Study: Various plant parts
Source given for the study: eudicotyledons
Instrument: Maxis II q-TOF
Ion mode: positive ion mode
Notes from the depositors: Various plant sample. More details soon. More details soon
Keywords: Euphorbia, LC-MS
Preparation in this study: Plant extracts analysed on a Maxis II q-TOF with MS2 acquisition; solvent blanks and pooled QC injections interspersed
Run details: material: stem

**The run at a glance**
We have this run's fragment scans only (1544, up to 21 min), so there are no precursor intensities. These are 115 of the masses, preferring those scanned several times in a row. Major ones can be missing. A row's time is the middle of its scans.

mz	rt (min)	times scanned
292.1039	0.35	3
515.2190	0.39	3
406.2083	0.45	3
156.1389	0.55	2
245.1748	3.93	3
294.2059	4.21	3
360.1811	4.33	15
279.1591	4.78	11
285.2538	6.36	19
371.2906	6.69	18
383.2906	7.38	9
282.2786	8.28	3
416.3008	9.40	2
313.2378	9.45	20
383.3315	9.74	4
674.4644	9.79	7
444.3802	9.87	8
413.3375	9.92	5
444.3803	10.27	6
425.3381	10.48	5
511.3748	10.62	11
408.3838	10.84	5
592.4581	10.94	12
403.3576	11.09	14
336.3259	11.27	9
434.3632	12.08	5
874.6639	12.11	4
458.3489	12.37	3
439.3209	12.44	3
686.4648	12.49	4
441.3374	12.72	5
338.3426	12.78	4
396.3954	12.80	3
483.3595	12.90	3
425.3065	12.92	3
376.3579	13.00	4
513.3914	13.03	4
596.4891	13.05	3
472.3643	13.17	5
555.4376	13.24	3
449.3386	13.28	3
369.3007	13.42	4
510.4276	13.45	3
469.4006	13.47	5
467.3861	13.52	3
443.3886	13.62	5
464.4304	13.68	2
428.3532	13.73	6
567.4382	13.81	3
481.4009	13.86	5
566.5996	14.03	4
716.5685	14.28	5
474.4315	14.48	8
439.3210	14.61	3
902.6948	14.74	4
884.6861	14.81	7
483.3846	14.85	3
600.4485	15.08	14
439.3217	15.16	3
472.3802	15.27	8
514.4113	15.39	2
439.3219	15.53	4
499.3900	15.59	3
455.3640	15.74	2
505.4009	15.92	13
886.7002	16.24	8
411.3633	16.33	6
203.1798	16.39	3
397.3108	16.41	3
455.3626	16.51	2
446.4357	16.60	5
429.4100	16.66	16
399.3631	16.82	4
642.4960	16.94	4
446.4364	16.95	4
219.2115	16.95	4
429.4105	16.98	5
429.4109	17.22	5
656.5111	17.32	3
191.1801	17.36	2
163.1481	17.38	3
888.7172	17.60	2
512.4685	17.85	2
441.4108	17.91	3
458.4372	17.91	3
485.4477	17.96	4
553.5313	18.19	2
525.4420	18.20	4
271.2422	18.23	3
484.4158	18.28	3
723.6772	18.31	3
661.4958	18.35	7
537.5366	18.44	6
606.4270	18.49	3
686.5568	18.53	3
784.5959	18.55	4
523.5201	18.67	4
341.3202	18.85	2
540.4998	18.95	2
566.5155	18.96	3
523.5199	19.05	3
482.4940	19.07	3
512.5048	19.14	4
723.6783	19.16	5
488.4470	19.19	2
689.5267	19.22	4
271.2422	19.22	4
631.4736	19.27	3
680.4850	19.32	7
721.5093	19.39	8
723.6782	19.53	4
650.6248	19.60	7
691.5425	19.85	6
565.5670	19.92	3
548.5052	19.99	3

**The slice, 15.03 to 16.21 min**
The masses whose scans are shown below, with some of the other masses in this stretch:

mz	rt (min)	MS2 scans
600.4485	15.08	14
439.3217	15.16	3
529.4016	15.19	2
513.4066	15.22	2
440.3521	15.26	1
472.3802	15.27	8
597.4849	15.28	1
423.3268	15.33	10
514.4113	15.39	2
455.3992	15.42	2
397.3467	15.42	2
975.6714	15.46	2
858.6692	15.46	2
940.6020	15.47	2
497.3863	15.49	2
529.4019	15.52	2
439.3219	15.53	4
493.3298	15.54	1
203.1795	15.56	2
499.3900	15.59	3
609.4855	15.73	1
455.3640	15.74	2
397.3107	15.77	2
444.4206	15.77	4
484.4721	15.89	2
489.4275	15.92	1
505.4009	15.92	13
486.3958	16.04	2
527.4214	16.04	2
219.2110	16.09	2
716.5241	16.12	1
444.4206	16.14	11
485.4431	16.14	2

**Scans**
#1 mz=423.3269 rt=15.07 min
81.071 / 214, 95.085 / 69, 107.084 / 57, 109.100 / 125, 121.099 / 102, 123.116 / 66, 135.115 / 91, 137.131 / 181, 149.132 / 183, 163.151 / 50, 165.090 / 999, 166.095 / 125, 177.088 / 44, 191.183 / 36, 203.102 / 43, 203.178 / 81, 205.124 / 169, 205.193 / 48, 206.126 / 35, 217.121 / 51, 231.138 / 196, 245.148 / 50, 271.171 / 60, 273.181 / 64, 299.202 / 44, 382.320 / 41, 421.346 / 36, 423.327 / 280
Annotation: Composition C29H43O2+; not identified further. Confidence 1.00. Likely class: Prenol lipids.
Peaks:
95.085 C7H11+
107.084 C8H11+
109.100 C8H13+
165.090 C10H13O2+
203.178 C15H23+
205.124 C13H17O2+
217.121 C14H17O2+
231.138 C15H19O2+ (loss of C14H24)
299.202 C20H27O2+ (loss of C9H16)
423.327 precursor

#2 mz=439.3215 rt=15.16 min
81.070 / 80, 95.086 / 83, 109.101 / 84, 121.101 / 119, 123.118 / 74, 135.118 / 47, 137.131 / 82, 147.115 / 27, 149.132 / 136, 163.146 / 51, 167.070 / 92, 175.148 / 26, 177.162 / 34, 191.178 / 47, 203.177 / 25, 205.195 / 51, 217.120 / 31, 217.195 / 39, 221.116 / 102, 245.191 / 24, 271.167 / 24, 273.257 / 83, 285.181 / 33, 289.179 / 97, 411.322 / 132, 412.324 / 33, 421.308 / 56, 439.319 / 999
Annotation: Composition C29H43O3+; not identified further. Confidence 1.00.
Peaks:
81.070 C6H9+
95.086 C7H11+
109.101 C8H13+
167.070 C9H11O3+
175.148 C13H19+
177.162 C13H21+
205.195 C15H25+
217.195 C16H25+
221.116 C13H17O3+
245.191 C17H25O+ (loss of C12H18O2)
273.257 C20H33+ (loss of C9H10O3)
289.179 C18H25O3+ (loss of C11H18)
421.308 C29H41O2+ (loss of H2O)
439.319 precursor
Candidates for C29H42O3 [M+H]+, with the chance of each:
CC(C)=CCCC(C)=CCCC(C)=CCCC1(C)CCc2c(C=O)c(O)c(C)c(C)c2O1 (0.17)
CC(C)=CCCC(C)=CCCC(C)=CCCC1(C)CCc2c(C)c(OC=O)cc(C)c2O1 (0.03)
CC(C)=CCCC(C)=CCCC(C)=CCCC1(C)CCc2c(C)c(O)c(C=O)c(C)c2O1 (0.03)
none of these (0.77)

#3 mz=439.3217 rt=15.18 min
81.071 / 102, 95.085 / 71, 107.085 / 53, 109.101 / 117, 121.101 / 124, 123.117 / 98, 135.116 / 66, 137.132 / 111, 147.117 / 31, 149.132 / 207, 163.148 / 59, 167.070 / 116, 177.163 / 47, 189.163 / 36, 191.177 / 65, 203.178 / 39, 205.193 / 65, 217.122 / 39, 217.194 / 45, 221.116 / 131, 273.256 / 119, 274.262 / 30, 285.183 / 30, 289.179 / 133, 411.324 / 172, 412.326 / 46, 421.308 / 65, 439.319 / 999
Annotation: Composition C29H43O3+; not identified further. Confidence 1.00.
Peaks:
81.071 C6H9+
95.085 C7H11+
107.085 C8H11+
109.101 C8H13+
137.132 C10H17+
147.117 C11H15+
167.070 C9H11O3+
177.163 C13H21+
189.163 C14H21+
203.178 C15H23+
217.122 C14H17O2+
217.194 C16H25+
221.116 C13H17O3+
273.256 C20H33+ (loss of C9H10O3)
285.183 C19H25O2+ (loss of C10H18O)
289.179 C18H25O3+ (loss of C11H18)
411.324 C28H43O2+ (loss of CO)
421.308 C29H41O2+ (loss of H2O)
439.319 precursor

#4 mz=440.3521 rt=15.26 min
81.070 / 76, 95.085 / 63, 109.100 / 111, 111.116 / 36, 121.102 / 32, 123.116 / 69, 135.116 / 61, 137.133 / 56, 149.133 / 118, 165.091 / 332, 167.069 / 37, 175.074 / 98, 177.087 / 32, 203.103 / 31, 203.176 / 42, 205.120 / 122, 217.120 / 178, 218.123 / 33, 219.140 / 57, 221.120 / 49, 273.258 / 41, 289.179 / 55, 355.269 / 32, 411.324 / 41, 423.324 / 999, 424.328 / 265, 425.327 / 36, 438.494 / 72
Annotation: Tentative composition C29H46NO2+. Confidence 0.59.
Peaks:
81.070 C6H9+
95.085 C7H11+
109.100 C8H13+
137.133 C10H17+
165.091 C10H13O2+
273.258 C20H33+ (loss of C9H13NO2)
411.324 C28H43O2+ (loss of CH3N)
423.324 C29H43O2+ (loss of NH3)

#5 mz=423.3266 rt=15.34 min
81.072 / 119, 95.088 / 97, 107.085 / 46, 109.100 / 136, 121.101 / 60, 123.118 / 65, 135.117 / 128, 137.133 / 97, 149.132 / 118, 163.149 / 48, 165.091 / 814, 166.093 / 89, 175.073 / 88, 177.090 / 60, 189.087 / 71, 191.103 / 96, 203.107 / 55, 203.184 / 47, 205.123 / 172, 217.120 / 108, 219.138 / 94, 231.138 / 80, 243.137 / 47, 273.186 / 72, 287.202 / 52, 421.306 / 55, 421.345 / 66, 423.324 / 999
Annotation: Composition C29H43O2+; not identified further. Confidence 1.00. Likely class: Prenol lipids.
Peaks:
107.085 C8H11+
109.100 C8H13+
137.133 C10H17+
165.091 C10H13O2+
177.090 C11H13O2+
203.107 C13H15O2+
205.123 C13H17O2+
219.138 C14H19O2+
231.138 C15H19O2+ (loss of C14H24)
243.137 C16H19O2+ (loss of C13H24)
273.186 C18H25O2+ (loss of C11H18)
423.324 precursor

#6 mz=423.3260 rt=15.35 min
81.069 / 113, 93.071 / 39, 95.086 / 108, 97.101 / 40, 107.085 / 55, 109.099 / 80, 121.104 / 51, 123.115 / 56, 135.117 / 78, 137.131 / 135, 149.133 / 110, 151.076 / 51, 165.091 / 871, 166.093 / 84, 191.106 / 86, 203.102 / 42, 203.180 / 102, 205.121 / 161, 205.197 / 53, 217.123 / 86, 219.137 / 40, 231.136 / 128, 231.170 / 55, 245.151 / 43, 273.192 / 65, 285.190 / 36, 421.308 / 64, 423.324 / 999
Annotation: Composition C29H43O2+; not identified further. Confidence 1.00. Likely class: Prenol lipids.
Peaks:
81.069 C6H9+
95.086 C7H11+
97.101 C7H13+
107.085 C8H11+
151.076 C9H11O2+
165.091 C10H13O2+
191.106 C12H15O2+
203.180 C15H23+
217.123 C14H17O2+
219.137 C14H19O2+
423.324 precursor

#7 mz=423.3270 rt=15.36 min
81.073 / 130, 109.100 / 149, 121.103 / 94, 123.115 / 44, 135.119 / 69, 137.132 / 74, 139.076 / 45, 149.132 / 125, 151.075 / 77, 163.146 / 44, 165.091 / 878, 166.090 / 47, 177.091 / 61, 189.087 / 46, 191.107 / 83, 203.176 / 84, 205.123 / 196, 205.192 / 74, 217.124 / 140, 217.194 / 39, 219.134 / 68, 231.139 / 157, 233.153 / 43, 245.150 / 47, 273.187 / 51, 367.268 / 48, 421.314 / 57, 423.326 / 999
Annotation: Composition C29H43O2+; not identified further. Confidence 1.00. Likely class: Prenol lipids.
Peaks:
109.100 C8H13+
137.132 C10H17+
139.076 C8H11O2+
151.075 C9H11O2+
165.091 C10H13O2+
177.091 C11H13O2+
191.107 C12H15O2+
205.123 C13H17O2+
217.124 C14H17O2+
217.194 C16H25+
231.139 C15H19O2+ (loss of C14H24)
233.153 C15H21O2+ (loss of C14H22)
423.326 precursor

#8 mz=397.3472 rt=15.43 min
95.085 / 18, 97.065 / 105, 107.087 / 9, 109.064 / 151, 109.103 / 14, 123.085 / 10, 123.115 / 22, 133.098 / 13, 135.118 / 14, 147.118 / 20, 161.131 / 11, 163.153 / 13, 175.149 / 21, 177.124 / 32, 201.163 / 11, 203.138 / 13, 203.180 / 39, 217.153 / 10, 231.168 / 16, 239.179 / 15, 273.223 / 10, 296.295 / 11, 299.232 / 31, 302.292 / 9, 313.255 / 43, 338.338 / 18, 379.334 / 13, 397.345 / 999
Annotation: Likely formula C28H44O ([M+H]+, ion C28H45O+). Confidence 0.94. Likely class: Steroids and steroid derivatives.
Peaks:
95.085 C7H11+
97.065 C6H9O+
109.064 C7H9O+
147.118 C11H15+
175.149 C13H19+
201.163 C15H21+ (loss of C13H24O)
203.180 C15H23+ (loss of C13H22O)
239.179 C18H23+ (loss of C10H22O)
379.334 C28H43+ (loss of H2O)
397.345 precursor

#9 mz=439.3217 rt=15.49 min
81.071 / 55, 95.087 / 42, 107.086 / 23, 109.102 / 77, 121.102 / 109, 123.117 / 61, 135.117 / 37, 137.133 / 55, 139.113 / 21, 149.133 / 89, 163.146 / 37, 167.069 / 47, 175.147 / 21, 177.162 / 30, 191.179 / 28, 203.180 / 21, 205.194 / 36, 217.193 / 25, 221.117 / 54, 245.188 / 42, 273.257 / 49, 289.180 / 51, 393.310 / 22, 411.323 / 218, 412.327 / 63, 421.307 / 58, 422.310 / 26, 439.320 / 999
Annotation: Composition C29H43O3+; not identified further. Confidence 1.00.
Peaks:
81.071 C6H9+
107.086 C8H11+
109.102 C8H13+
137.133 C10H17+
167.069 C9H11O3+
175.147 C13H19+
191.179 C14H23+
203.180 C15H23+
205.194 C15H25+
221.117 C13H17O3+
273.257 C20H33+ (loss of C9H10O3)
289.180 C18H25O3+ (loss of C11H18)
411.323 C28H43O2+ (loss of CO)
421.307 C29H41O2+ (loss of H2O)
439.320 precursor
Candidates for C29H42O3 [M+H]+, with the chance of each:
CC(C)=CCCC(C)=CCCC(C)=CCCC1(C)CCc2c(C=O)c(O)c(C)c(C)c2O1 (0.17)
CC(C)=CCCC(C)=CCCC(C)=CCCC1(C)CCc2c(C)c(OC=O)cc(C)c2O1 (0.03)
CC(C)=CCCC(C)=CCCC(C)=CCCC1(C)CCc2c(C)c(O)c(C=O)c(C)c2O1 (0.03)
none of these (0.77)

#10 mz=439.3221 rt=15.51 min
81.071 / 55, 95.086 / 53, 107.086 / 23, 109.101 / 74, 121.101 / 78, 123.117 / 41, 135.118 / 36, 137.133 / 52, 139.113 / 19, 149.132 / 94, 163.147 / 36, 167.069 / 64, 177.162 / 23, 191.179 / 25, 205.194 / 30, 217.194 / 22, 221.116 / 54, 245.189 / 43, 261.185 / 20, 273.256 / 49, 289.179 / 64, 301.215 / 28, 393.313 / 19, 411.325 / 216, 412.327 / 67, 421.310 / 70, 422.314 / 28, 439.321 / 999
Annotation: Composition C29H43O3+; not identified further. Confidence 1.00.
Peaks:
95.086 C7H11+
107.086 C8H11+
109.101 C8H13+
137.133 C10H17+
167.069 C9H11O3+
191.179 C14H23+
205.194 C15H25+
217.194 C16H25+
221.116 C13H17O3+
245.189 C17H25O+ (loss of C12H18O2)
261.185 C17H25O2+ (loss of C12H18O)
273.256 C20H33+ (loss of C9H10O3)
289.179 C18H25O3+ (loss of C11H18)
301.215 C20H29O2+ (loss of C9H14O)
393.313 C28H41O+ (loss of CH2O2)
411.325 C28H43O2+ (loss of CO)
421.310 C29H41O2+ (loss of H2O)
439.321 precursor

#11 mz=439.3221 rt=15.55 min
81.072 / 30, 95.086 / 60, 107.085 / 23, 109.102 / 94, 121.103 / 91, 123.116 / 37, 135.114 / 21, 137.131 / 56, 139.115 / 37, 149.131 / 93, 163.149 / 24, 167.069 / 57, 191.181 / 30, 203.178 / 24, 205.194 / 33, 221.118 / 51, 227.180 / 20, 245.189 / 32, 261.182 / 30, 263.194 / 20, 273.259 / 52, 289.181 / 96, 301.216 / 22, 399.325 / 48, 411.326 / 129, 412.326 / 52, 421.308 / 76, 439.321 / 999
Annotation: Composition C29H43O3+; not identified further. Confidence 1.00.
Peaks:
95.086 C7H11+
107.085 C8H11+
109.102 C8H13+
167.069 C9H11O3+
203.178 C15H23+
205.194 C15H25+
221.118 C13H17O3+
227.180 C17H23+
245.189 C17H25O+ (loss of C12H18O2)
273.259 C20H33+ (loss of C9H10O3)
289.181 C18H25O3+ (loss of C11H18)
301.216 C20H29O2+ (loss of C9H14O)
411.326 C28H43O2+ (loss of CO)
421.308 C29H41O2+ (loss of H2O)
439.321 precursor

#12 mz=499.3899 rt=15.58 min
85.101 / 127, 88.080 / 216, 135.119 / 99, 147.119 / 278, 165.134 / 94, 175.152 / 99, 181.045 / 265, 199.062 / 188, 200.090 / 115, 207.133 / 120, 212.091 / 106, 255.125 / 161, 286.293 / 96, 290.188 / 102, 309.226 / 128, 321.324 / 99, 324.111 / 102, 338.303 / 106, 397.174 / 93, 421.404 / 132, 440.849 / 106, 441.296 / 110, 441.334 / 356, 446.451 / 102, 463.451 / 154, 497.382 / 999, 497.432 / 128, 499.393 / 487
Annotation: Fragments with one fitting formula: 85.101 C6H13+.

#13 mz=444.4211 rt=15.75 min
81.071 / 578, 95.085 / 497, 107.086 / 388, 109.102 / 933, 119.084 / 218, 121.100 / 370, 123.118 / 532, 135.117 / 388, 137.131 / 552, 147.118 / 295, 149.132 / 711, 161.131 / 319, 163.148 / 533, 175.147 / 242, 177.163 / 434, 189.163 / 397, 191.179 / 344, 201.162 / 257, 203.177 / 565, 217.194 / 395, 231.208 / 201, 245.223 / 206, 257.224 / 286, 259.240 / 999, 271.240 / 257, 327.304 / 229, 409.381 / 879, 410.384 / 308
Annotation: Likely formula C30H50O ([M+NH4]+, ion C30H54NO+). Confidence 0.95.
Peaks:
81.071 C6H9+
95.085 C7H11+
107.086 C8H11+
109.102 C8H13+
119.084 C9H11+
177.163 C13H21+
189.163 C14H21+
191.179 C14H23+
217.194 C16H25+
259.240 C19H31+ (loss of C11H23NO)
271.240 C20H31+ (loss of C10H23NO)
327.304 C24H39+ (loss of C6H15NO)
409.381 C30H49+ (loss of H2O + NH3)
Candidates, with the chance of each:
2,3-Oxidosqualene, CC(C)=CCCC(C)=CCCC(C)=CCCC=C(C)CCC=C(C)CCC1OC1(C)C as [M+NH4]+ (0.18)
C=CC(C)(O)CCC=C(C)CCC=C(C)CCC=C(C)CCC=C(C)CCC=C(C)C as [M+NH4]+ (0.04)
12-hydroxysqualene, CC(C)=CCCC(C)=CCCC(C)=CCC(O)C=C(C)CCC=C(C)CCC=C(C)C as [M+NH4]+ (0.03)
CC(C)=CCCC(C)(O)C1CCC2(C)C1CCC1C3(C)CCC(N)C(C)(C)C3CCC12C as [M+H]+ (0.03)
none of these (0.72)

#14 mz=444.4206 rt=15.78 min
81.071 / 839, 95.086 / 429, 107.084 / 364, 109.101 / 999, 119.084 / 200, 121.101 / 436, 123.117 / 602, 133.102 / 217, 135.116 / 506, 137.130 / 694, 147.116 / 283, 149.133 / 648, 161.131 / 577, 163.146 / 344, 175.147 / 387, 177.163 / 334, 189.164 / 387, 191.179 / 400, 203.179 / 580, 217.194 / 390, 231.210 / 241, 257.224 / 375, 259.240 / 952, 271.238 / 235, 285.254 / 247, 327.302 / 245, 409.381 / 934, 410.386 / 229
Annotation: Likely formula C30H50O ([M+NH4]+, ion C30H54NO+). Confidence 0.95.
Peaks:
95.086 C7H11+
109.101 C8H13+
133.102 C10H13+
147.116 C11H15+
175.147 C13H19+
177.163 C13H21+
189.164 C14H21+
191.179 C14H23+
203.179 C15H23+
217.194 C16H25+
231.210 C17H27+
259.240 C19H31+ (loss of C11H23NO)
327.302 C24H39+ (loss of C6H15NO)
409.381 C30H49+ (loss of H2O + NH3)
Candidates, with the chance of each:
2,3-Oxidosqualene, CC(C)=CCCC(C)=CCCC(C)=CCCC=C(C)CCC=C(C)CCC1OC1(C)C as [M+NH4]+ (0.18)
C=CC(C)(O)CCC=C(C)CCC=C(C)CCC=C(C)CCC=C(C)CCC=C(C)C as [M+NH4]+ (0.04)
12-hydroxysqualene, CC(C)=CCCC(C)=CCCC(C)=CCC(O)C=C(C)CCC=C(C)CCC=C(C)C as [M+NH4]+ (0.03)
CC(C)=CCCC(C)(O)C1CCC2(C)C1CCC1C3(C)CCC(N)C(C)(C)C3CCC12C as [M+H]+ (0.03)
none of these (0.72)

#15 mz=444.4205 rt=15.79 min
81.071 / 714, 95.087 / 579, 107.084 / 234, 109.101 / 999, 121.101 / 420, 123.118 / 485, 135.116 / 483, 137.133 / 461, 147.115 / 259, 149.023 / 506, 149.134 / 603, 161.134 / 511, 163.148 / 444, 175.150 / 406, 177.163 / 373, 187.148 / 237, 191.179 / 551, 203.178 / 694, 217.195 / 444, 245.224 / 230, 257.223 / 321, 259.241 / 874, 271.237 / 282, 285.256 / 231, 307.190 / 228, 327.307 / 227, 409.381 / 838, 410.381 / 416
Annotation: Likely formula C30H50O ([M+NH4]+, ion C30H54NO+). Confidence 0.94.
Peaks:
95.087 C7H11+
109.101 C8H13+
137.133 C10H17+
177.163 C13H21+
187.148 C14H19+
191.179 C14H23+
203.178 C15H23+
217.195 C16H25+
259.241 C19H31+ (loss of C11H23NO)
285.256 C21H33+ (loss of C9H21NO)
409.381 C30H49+ (loss of H2O + NH3)
Candidates, with the chance of each:
2,3-Oxidosqualene, CC(C)=CCCC(C)=CCCC(C)=CCCC=C(C)CCC=C(C)CCC1OC1(C)C as [M+NH4]+ (0.18)
C=CC(C)(O)CCC=C(C)CCC=C(C)CCC=C(C)CCC=C(C)CCC=C(C)C as [M+NH4]+ (0.04)
12-hydroxysqualene, CC(C)=CCCC(C)=CCCC(C)=CCC(O)C=C(C)CCC=C(C)CCC=C(C)C as [M+NH4]+ (0.03)
CC(C)=CCCC(C)(O)C1CCC2(C)C1CCC1C3(C)CCC(N)C(C)(C)C3CCC12C as [M+H]+ (0.03)
none of these (0.72)

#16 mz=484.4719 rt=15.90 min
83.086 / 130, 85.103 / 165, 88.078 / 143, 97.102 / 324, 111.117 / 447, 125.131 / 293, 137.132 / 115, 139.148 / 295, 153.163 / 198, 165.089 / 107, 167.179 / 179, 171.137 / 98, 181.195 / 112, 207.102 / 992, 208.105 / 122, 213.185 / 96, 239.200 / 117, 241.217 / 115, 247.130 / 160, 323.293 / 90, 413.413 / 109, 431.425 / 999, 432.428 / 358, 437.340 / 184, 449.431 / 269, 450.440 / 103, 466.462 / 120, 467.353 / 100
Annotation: Likely formula C30H58O3 ([M+NH4]+, ion C30H62NO3+). Confidence 0.88. Likely class: Fatty Acyls.
Peaks:
83.086 C6H11+
97.102 C7H13+
111.117 C8H15+
137.132 C10H17+
139.148 C10H19+
153.163 C11H21+
167.179 C12H23+
171.137 C10H19O2+
181.195 C13H25+
213.185 C13H25O2+
239.200 C15H27O2+
241.217 C15H29O2+
413.413 C30H53+
431.425 C30H55O+ (loss of 2 H2O + NH3)
466.462 C30H60NO2+ (loss of H2O)

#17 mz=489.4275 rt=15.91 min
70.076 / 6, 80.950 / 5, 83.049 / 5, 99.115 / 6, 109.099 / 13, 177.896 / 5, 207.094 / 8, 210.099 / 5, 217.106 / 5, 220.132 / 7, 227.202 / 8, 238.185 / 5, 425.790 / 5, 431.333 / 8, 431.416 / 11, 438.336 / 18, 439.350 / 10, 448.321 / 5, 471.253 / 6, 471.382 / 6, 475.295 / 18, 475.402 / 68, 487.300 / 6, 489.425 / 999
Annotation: Comes out with scan 16, and together they fit one molecule, C30H58O3, as [M+NH4]+ there and [M+Na]+ here. The ion is then C30H58NaO3+.

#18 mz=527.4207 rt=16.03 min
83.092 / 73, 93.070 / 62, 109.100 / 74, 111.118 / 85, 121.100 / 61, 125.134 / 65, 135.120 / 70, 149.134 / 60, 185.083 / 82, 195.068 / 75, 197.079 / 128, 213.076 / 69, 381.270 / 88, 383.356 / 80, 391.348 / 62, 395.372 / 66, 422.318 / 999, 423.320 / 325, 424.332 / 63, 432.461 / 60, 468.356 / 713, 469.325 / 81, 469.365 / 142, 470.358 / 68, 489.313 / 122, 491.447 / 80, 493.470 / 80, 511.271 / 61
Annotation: Fragments with one fitting formula: 93.070 C7H9+.

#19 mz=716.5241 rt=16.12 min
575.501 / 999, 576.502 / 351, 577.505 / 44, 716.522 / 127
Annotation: Level 3: PE 34:2 | C39H74NO8P | [M+H]+. Only the total of carbons and double bonds is known.
Peaks:
575.501 C37H67O4+ (loss of C2H8NO4P)
716.522 precursor

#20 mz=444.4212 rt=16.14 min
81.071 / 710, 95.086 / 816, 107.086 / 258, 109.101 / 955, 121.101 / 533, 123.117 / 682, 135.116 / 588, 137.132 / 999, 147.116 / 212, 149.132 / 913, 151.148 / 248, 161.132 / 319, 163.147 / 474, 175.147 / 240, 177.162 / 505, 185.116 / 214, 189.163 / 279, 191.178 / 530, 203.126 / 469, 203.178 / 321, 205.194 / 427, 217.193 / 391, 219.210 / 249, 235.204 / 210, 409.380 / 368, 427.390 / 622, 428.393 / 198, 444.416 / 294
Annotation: Composition C30H54NO+; not identified further. Confidence 1.00. Likely class: Prenol lipids.
Peaks:
81.071 C6H9+
95.086 C7H11+
107.086 C8H11+
109.101 C8H13+
137.132 C10H17+
147.116 C11H15+
151.148 C11H19+
161.132 C12H17+
175.147 C13H19+
177.162 C13H21+
189.163 C14H21+
203.178 C15H23+
205.194 C15H25+
219.210 C16H27+
235.204 C16H27O+
409.380 C30H49+ (loss of H2O + NH3)
427.390 C30H51O+ (loss of NH3)
444.416 precursor
Candidates, with the chance of each:
2,3-Oxidosqualene, CC(C)=CCCC(C)=CCCC(C)=CCCC=C(C)CCC=C(C)CCC1OC1(C)C as [M+NH4]+ (0.26)
CC(C)=CCCC(C)(O)C1CCC2(C)C1CCC1C3(C)CCC(N)C(C)(C)C3CCC12C as [M+H]+ (0.04)
none of these (0.70)

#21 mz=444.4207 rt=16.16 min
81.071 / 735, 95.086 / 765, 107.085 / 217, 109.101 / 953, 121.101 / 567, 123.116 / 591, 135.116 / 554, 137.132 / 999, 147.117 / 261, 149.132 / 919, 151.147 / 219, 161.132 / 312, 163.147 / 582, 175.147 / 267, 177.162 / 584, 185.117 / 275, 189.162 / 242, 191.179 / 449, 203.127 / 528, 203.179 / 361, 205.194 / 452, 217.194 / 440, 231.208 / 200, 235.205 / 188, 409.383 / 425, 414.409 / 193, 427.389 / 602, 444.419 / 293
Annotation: Composition C30H54NO+; not identified further. Confidence 1.00. Likely class: Prenol lipids.
Peaks:
81.071 C6H9+
95.086 C7H11+
107.085 C8H11+
109.101 C8H13+
137.132 C10H17+
147.117 C11H15+
151.147 C11H19+
161.132 C12H17+
175.147 C13H19+
189.162 C14H21+
191.179 C14H23+
203.179 C15H23+
205.194 C15H25+
217.194 C16H25+
235.205 C16H27O+
409.383 C30H49+ (loss of H2O + NH3)
414.409 C29H52N+ (loss of CH2O)
444.419 precursor
Candidates, with the chance of each:
2,3-Oxidosqualene, CC(C)=CCCC(C)=CCCC(C)=CCCC=C(C)CCC=C(C)CCC1OC1(C)C as [M+NH4]+ (0.26)
CC(C)=CCCC(C)(O)C1CCC2(C)C1CCC1C3(C)CCC(N)C(C)(C)C3CCC12C as [M+H]+ (0.04)
none of these (0.70)

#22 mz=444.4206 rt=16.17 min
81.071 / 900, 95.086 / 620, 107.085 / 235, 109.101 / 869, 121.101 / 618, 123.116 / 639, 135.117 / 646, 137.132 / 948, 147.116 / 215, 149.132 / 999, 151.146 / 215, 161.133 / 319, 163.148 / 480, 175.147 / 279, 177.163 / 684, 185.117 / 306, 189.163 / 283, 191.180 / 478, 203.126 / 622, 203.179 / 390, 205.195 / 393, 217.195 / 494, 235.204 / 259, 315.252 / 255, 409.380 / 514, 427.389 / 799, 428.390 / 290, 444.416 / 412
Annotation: Composition C30H54NO+; not identified further. Confidence 1.00. Likely class: Prenol lipids.
Peaks:
95.086 C7H11+
107.085 C8H11+
109.101 C8H13+
137.132 C10H17+
147.116 C11H15+
161.133 C12H17+
175.147 C13H19+
177.163 C13H21+
189.163 C14H21+
191.180 C14H23+
203.179 C15H23+
205.195 C15H25+
217.195 C16H25+
235.204 C16H27O+
409.380 C30H49+ (loss of H2O + NH3)
444.416 precursor
Candidates, with the chance of each:
2,3-Oxidosqualene, CC(C)=CCCC(C)=CCCC(C)=CCCC=C(C)CCC=C(C)CCC1OC1(C)C as [M+NH4]+ (0.26)
CC(C)=CCCC(C)(O)C1CCC2(C)C1CCC1C3(C)CCC(N)C(C)(C)C3CCC12C as [M+H]+ (0.04)
none of these (0.70)

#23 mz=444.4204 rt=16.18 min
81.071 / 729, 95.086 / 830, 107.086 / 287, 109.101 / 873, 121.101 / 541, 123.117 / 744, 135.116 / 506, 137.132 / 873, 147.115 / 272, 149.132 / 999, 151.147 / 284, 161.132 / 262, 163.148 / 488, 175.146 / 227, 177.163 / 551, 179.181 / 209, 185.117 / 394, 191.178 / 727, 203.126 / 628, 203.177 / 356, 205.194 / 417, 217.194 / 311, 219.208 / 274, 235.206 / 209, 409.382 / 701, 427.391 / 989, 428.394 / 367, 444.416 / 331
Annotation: Composition C30H54NO+; not identified further. Confidence 1.00. Likely class: Prenol lipids.
Peaks:
95.086 C7H11+
107.086 C8H11+
109.101 C8H13+
137.132 C10H17+
161.132 C12H17+
177.163 C13H21+
205.194 C15H25+
217.194 C16H25+
235.206 C16H27O+
409.382 C30H49+ (loss of H2O + NH3)
427.391 C30H51O+ (loss of NH3)
444.416 precursor
Candidates, with the chance of each:
2,3-Oxidosqualene, CC(C)=CCCC(C)=CCCC(C)=CCCC=C(C)CCC=C(C)CCC1OC1(C)C as [M+NH4]+ (0.26)
CC(C)=CCCC(C)(O)C1CCC2(C)C1CCC1C3(C)CCC(N)C(C)(C)C3CCC12C as [M+H]+ (0.04)
none of these (0.70)

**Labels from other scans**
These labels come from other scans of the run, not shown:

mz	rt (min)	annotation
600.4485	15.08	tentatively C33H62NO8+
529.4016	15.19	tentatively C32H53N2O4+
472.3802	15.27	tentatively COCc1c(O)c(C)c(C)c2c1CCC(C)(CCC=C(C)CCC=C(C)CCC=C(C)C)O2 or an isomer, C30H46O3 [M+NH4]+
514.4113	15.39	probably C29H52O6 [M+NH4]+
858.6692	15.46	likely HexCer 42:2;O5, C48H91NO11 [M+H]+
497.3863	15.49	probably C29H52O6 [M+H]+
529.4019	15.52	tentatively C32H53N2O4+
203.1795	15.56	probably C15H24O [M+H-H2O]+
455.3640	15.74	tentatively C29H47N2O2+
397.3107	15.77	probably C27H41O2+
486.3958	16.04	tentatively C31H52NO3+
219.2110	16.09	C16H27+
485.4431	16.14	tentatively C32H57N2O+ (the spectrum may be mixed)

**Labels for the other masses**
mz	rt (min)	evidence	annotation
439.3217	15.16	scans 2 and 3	C29H43O3+
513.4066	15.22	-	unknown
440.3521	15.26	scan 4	tentatively C29H46NO2+
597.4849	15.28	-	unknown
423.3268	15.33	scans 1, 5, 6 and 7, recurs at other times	C29H43O2+ (perhaps background, or a peak's tail)
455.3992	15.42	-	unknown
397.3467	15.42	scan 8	probably C28H44O [M+H]+
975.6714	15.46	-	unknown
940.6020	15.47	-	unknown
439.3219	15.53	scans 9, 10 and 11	C29H43O3+
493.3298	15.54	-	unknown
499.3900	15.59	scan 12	unknown
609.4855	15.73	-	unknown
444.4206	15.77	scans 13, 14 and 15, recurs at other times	probably C30H50O [M+NH4]+ (perhaps background, or a peak's tail)
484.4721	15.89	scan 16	probably C30H58O3 [M+NH4]+
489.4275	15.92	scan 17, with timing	probably [M+Na]+ of the molecule that gives 484.4721 (C30H58O3)
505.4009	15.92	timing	probably [M+K]+ of the molecule that gives 484.4721 (C30H58O3)
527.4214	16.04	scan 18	unknown
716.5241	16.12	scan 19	PE 34:2, C39H74NO8P [M+H]+
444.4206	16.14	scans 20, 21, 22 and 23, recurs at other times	C30H54NO+ (perhaps background, or a peak's tail)

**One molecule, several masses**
- At 15.89 min, 3 masses probably come from one molecule, C30H58O3: 484.4721 [M+NH4]+, 489.4275 [M+Na]+ and 505.4009 [M+K]+.